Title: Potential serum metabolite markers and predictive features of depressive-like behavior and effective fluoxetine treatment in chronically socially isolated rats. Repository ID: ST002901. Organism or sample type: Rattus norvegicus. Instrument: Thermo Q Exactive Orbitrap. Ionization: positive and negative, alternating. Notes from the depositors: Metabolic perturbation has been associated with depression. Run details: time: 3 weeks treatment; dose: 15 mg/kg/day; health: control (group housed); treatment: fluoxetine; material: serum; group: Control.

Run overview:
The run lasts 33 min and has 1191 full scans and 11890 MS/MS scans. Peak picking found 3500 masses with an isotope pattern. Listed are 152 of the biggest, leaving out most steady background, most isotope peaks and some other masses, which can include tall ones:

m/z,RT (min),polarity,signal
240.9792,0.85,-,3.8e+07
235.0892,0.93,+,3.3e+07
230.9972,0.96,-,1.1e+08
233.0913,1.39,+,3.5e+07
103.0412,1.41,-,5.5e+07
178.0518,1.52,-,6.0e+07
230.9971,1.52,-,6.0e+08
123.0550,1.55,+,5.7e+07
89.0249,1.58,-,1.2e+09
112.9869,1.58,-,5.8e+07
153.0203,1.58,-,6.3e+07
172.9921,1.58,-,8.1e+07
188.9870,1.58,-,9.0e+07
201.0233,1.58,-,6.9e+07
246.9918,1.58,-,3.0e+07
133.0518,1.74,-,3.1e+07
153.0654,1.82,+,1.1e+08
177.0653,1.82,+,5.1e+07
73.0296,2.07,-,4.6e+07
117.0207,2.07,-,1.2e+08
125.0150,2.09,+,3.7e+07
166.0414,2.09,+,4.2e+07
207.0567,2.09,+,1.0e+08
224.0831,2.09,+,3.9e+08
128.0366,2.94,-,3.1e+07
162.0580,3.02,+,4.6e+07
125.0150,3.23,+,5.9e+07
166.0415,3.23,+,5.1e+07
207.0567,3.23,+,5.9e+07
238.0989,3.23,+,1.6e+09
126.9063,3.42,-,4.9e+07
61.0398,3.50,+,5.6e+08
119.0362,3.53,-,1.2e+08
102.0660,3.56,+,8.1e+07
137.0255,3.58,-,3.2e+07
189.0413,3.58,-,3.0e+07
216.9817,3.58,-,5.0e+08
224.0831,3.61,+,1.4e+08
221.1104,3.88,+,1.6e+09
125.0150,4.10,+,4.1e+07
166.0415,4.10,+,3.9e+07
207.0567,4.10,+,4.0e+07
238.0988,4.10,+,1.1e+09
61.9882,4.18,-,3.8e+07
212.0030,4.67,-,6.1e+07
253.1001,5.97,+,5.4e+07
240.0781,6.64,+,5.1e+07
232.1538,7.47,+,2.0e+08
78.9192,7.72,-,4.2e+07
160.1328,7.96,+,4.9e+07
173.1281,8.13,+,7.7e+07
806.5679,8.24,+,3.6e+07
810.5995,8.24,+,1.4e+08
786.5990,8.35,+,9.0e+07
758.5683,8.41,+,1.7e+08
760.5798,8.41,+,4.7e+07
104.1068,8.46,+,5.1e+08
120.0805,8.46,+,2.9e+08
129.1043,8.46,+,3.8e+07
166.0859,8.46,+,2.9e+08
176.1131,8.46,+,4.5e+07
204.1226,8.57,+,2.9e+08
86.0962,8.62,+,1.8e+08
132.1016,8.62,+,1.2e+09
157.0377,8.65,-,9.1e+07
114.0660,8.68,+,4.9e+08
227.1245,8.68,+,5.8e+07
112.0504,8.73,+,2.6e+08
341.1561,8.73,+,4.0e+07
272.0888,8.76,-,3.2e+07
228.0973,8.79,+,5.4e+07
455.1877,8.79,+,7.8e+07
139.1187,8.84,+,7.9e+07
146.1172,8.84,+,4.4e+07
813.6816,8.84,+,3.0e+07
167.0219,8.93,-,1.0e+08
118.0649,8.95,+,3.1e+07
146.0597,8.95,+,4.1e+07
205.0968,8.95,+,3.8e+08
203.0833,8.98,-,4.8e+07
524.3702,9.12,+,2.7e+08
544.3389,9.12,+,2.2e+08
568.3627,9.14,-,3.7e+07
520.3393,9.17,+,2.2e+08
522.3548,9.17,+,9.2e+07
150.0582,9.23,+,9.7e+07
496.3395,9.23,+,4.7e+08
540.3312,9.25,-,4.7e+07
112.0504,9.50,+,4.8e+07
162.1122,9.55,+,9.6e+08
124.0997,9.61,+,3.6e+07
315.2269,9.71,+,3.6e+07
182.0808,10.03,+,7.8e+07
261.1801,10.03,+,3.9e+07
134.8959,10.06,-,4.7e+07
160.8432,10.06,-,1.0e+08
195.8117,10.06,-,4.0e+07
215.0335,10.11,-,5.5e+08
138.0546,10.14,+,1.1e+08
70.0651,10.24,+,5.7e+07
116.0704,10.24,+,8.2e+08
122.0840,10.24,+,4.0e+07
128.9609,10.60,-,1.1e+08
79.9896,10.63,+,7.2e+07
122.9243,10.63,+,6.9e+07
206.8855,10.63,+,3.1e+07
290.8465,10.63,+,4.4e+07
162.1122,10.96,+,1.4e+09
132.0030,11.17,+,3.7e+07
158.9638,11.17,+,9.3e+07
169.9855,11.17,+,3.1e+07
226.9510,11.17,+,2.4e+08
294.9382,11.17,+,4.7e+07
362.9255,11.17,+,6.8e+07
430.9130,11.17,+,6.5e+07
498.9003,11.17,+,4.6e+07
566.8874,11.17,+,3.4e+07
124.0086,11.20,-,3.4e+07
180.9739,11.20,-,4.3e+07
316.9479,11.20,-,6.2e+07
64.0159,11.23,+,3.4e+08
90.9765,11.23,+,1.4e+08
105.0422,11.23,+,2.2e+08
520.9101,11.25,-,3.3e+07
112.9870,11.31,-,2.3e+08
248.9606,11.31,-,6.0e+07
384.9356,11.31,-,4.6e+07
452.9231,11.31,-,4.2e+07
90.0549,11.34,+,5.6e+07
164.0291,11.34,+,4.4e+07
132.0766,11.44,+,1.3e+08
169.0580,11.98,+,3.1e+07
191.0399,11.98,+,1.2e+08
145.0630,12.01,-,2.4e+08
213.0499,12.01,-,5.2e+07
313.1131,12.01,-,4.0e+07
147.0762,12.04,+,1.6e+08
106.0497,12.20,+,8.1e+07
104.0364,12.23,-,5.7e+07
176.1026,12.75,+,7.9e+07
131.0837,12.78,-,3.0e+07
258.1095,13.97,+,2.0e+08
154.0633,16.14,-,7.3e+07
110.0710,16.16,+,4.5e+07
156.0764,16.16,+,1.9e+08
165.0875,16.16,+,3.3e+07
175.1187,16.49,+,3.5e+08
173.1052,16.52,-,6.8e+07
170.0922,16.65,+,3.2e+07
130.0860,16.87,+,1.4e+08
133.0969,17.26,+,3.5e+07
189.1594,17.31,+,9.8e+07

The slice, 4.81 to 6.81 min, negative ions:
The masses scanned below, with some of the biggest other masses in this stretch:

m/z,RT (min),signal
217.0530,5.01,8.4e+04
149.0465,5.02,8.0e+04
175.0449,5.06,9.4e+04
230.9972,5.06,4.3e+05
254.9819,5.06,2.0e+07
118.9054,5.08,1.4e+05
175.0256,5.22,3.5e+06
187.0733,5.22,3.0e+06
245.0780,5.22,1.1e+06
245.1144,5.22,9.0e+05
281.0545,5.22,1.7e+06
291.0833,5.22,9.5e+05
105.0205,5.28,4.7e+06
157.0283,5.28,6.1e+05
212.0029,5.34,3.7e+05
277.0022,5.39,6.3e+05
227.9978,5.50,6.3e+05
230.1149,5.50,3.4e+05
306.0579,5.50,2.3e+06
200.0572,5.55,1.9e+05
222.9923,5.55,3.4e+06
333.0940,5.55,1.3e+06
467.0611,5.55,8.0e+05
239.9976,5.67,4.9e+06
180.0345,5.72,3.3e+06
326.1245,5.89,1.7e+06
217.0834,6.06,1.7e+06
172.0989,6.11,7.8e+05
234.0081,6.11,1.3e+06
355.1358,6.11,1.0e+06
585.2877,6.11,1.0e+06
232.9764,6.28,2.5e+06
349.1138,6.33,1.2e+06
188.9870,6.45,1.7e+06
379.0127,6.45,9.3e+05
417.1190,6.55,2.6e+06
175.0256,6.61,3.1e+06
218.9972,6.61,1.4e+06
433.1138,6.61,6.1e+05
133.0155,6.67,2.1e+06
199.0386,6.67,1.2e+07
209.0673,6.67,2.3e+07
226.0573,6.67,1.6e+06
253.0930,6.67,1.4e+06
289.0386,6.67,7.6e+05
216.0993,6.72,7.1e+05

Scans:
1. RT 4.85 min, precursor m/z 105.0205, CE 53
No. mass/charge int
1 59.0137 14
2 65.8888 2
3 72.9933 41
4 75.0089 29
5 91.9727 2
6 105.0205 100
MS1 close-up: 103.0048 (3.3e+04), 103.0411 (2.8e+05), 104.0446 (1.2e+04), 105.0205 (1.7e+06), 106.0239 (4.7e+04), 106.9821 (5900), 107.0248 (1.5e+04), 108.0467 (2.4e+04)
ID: No annotation.

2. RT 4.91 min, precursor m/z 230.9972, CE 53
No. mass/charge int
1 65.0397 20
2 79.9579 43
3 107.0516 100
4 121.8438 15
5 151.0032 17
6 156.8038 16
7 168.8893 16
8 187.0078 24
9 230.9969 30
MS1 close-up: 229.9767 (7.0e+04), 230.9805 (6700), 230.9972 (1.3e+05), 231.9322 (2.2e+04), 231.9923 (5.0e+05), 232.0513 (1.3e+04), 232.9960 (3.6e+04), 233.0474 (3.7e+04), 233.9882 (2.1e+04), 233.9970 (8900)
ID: [M-H]- of C8H8O6S, probably 3-Hydroxyphenylaceitic acid sulfate, O=C(O)Cc1cccc(OS(=O)(=O)O)c1.
Ranked candidates for C8H8O6S [M-H]-:
3-Hydroxyphenylaceitic acid sulfate, O=C(O)Cc1cccc(OS(=O)(=O)O)c1, p=76%
other, p=24%
Assigned peaks:
65.0397 = C5H5-
107.0516 = C7H7O-
187.0078 = C7H7O4S- (loss of CO2)
230.9969 = C8H7O6S- precursor

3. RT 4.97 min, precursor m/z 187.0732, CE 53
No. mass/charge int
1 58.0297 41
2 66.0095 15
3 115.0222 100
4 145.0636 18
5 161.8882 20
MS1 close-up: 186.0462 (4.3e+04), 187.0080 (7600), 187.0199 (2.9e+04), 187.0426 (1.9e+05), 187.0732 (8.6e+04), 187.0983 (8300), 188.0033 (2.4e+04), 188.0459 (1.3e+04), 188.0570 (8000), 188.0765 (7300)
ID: Unknown. The spectrum may be mixed.

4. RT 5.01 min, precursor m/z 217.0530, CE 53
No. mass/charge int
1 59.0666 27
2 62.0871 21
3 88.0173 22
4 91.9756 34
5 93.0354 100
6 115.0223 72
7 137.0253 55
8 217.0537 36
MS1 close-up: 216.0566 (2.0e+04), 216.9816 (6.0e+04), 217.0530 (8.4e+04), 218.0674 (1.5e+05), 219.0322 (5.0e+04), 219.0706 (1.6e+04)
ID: Tentative formulas, best first: C9H13O4S- 0.40.

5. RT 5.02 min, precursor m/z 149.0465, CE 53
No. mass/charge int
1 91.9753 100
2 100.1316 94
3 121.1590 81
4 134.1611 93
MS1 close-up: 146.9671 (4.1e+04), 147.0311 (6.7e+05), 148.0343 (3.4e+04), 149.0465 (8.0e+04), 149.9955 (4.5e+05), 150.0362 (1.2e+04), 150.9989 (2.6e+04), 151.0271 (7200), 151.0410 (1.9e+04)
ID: Tentative composition C6H5N4O-. Some main peaks are unassigned, so the spectrum may be mixed.

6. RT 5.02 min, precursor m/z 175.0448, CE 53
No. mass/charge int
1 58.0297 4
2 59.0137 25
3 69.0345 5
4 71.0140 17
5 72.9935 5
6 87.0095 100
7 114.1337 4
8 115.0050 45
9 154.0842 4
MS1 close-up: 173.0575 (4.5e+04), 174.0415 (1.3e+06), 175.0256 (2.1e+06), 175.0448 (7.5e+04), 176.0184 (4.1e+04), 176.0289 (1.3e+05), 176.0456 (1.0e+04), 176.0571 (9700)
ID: No annotation. The spectrum may be mixed.

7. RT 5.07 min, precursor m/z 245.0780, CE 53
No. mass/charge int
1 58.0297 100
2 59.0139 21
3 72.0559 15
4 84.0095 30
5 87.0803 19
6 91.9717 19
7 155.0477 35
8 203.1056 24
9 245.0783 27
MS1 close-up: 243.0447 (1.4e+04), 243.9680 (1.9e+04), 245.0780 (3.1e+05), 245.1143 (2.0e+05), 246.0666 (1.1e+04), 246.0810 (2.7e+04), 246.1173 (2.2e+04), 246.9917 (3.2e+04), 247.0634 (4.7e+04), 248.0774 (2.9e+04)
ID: Unknown.

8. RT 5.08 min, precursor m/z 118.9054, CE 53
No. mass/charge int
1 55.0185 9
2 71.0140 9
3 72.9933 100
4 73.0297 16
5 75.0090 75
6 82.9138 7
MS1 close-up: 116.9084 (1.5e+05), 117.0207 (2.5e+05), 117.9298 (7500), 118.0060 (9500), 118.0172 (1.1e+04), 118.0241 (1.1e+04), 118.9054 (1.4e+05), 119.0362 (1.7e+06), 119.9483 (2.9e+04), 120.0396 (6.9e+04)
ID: No confident match or formula. The spectrum may be mixed.

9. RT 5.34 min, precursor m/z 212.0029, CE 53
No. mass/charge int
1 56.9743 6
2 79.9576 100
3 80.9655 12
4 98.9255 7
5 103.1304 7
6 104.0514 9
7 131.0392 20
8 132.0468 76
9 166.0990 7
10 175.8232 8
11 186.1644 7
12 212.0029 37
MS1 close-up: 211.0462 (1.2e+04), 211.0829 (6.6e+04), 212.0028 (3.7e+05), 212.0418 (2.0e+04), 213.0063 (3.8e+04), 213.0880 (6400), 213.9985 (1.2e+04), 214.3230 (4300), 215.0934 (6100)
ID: Mass differences fit SO3 to 132.0468.

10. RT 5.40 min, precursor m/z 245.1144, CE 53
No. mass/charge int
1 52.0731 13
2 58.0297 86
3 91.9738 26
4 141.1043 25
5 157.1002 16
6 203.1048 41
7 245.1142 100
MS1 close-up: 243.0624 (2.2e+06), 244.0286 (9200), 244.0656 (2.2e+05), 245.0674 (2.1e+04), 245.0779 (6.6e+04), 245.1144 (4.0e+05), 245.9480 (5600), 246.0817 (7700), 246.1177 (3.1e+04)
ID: Mass differences fit C2H2O to 203.1048. Tentative formulas, best first: C10H17N2O5- 0.15.

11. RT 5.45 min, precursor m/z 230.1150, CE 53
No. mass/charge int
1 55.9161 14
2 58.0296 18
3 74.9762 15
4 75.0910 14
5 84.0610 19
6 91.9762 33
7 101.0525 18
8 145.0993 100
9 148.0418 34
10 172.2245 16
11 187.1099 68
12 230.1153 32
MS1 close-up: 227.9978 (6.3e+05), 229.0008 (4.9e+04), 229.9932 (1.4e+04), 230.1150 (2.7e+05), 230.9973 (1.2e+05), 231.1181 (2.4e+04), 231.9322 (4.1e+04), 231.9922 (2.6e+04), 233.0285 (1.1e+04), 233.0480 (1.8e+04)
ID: [M-H]- of C9H17N3O4; best candidate, uncertain: N-acetylhomocitrulline, CC(=O)NC(CCCCNC(N)=O)C(=O)O. Class: Carboxylic acids and derivatives.
Ranked candidates for C9H17N3O4 [M-H]-:
N-acetylhomocitrulline, CC(=O)NC(CCCCNC(N)=O)C(=O)O, p=64%
other, p=36%
Assigned peaks:
58.0296 = C2H4NO-
145.0993 = C6H13N2O2- (loss of C3H3NO2)
148.0418 = C8H6NO2-
187.1099 = C8H15N2O3- (loss of HNCO)
230.1153 = C9H16N3O4- precursor

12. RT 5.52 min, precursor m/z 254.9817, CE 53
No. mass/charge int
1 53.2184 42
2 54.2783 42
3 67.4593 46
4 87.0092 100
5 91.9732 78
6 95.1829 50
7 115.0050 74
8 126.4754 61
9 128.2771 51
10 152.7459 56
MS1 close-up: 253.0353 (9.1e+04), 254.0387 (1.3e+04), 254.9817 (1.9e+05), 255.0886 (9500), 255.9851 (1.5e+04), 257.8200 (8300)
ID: [M-H]- of C6H8O9S; best candidate, uncertain: ascorbic acid 2-sulfate, O=C1OC(C(O)CO)C(O)=C1OS(=O)(=O)O. Some main peaks are unassigned, so the spectrum may be mixed.

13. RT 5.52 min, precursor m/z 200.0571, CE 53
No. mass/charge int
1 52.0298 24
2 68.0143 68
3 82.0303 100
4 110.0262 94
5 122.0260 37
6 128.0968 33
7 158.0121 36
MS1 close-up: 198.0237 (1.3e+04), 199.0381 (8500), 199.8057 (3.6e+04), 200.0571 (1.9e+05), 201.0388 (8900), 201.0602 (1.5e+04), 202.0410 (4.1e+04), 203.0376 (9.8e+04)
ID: Mass differences fit C3H6 to 158.0121, C5H8O4 to 68.0143.

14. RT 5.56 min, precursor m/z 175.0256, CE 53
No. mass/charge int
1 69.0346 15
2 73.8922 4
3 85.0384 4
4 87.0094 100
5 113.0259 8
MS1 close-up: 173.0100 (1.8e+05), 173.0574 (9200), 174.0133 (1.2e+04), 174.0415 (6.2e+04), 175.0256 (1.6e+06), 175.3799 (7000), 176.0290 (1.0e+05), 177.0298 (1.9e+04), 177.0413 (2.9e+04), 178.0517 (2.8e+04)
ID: Tentative composition C6H7O6-.
Assigned peaks:
69.0346 = C4H5O-
87.0094 = C3H3O3- (loss of C3H4O3)

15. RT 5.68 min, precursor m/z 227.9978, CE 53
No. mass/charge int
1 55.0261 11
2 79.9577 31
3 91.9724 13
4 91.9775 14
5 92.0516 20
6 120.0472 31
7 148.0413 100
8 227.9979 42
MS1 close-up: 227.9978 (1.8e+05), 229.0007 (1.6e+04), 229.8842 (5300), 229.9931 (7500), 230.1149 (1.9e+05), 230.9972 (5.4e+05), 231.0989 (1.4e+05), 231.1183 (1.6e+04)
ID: C8H6NO5S-; most likely C8H7NO5S as [M-H]-. No structure assigned.
Assigned peaks:
92.0516 = C6H6N-
148.0413 = C8H6NO2- (loss of SO3)
227.9979 = C8H6NO5S- precursor

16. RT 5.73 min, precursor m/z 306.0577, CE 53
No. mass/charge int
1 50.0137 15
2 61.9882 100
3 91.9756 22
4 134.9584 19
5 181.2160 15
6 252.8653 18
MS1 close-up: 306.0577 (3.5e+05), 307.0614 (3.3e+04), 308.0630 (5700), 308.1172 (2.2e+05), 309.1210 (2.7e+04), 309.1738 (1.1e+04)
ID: Tentative formulas, best first: C9H12N3O9- 0.10.

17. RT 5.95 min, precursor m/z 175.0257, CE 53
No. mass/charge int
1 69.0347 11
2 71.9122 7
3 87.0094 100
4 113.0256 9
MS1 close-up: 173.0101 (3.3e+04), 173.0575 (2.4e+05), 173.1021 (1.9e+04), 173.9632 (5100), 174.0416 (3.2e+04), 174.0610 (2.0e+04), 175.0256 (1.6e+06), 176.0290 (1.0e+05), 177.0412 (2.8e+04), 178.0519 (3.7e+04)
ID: Tentative composition C6H7O6-.
Assigned peaks:
69.0347 = C4H5O-
87.0094 = C3H3O3- (loss of C3H4O3)
113.0256 = C5H5O3- (loss of CH2O3)

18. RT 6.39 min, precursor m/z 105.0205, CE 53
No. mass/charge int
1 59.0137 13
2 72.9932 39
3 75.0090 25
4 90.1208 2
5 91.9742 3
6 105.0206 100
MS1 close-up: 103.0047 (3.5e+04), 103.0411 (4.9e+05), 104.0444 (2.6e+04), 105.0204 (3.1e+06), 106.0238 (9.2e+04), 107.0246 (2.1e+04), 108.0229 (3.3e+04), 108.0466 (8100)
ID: Unknown.

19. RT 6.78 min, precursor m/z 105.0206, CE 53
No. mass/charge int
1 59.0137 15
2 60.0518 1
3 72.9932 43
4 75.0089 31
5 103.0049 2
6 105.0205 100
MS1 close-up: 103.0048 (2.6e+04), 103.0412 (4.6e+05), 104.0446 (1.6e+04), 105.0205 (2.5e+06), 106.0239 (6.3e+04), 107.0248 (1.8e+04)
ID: Unknown.

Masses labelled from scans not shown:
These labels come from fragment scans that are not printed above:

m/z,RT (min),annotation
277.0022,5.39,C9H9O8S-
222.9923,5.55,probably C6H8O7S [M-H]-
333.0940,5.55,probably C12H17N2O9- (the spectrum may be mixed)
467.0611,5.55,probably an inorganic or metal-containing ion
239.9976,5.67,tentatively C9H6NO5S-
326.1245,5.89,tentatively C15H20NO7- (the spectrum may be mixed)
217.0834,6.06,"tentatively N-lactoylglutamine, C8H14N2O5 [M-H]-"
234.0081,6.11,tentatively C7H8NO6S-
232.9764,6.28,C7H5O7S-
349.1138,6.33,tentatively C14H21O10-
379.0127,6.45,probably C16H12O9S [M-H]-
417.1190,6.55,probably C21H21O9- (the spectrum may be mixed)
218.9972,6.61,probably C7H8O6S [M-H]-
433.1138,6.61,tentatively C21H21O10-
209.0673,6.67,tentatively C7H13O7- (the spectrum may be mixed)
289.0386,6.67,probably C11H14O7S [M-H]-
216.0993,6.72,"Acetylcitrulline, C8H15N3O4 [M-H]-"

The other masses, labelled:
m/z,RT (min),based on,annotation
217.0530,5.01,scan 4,no label
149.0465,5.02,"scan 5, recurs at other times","tentatively C6H5N4O- (the spectrum may be mixed) (perhaps background, or a peak's tail)"
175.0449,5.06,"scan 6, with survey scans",probably an isotope peak of 174.0416
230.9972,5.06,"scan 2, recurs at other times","likely 3-Hydroxyphenylaceitic acid sulfate, C8H8O6S [M-H]- (perhaps background, or a peak's tail)"
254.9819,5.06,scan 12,"tentatively ascorbic acid 2-sulfate, C6H8O9S [M-H]- (the spectrum may be mixed)"
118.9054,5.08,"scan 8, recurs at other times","no label (perhaps background, or a peak's tail)"
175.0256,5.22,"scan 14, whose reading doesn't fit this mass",no label
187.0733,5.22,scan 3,no label
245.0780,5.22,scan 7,no label
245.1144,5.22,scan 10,no label
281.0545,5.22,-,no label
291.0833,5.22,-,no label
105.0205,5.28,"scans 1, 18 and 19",no label
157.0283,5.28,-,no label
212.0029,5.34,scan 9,no label
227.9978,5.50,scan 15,probably C8H7NO5S [M-H]-
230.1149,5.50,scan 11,"tentatively N-acetylhomocitrulline, C9H17N3O4 [M-H]-"
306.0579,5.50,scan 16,no label
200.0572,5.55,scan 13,no label
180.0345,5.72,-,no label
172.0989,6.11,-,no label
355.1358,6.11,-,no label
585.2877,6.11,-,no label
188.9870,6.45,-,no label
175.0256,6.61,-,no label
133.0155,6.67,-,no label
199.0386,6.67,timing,probably [M+Cl]- of the molecule that gives 209.0673 (tentatively C6H12O5)
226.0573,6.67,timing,probably [M+NO3]- of the molecule that gives 209.0673 (tentatively C6H12O5)
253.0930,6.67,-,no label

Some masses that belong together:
- At 6.67 min, 3 masses probably come from one molecule, C6H12O5: 209.0673 [M+HCOO]-, 199.0386 [M+Cl]- and 226.0573 [M+NO3]-.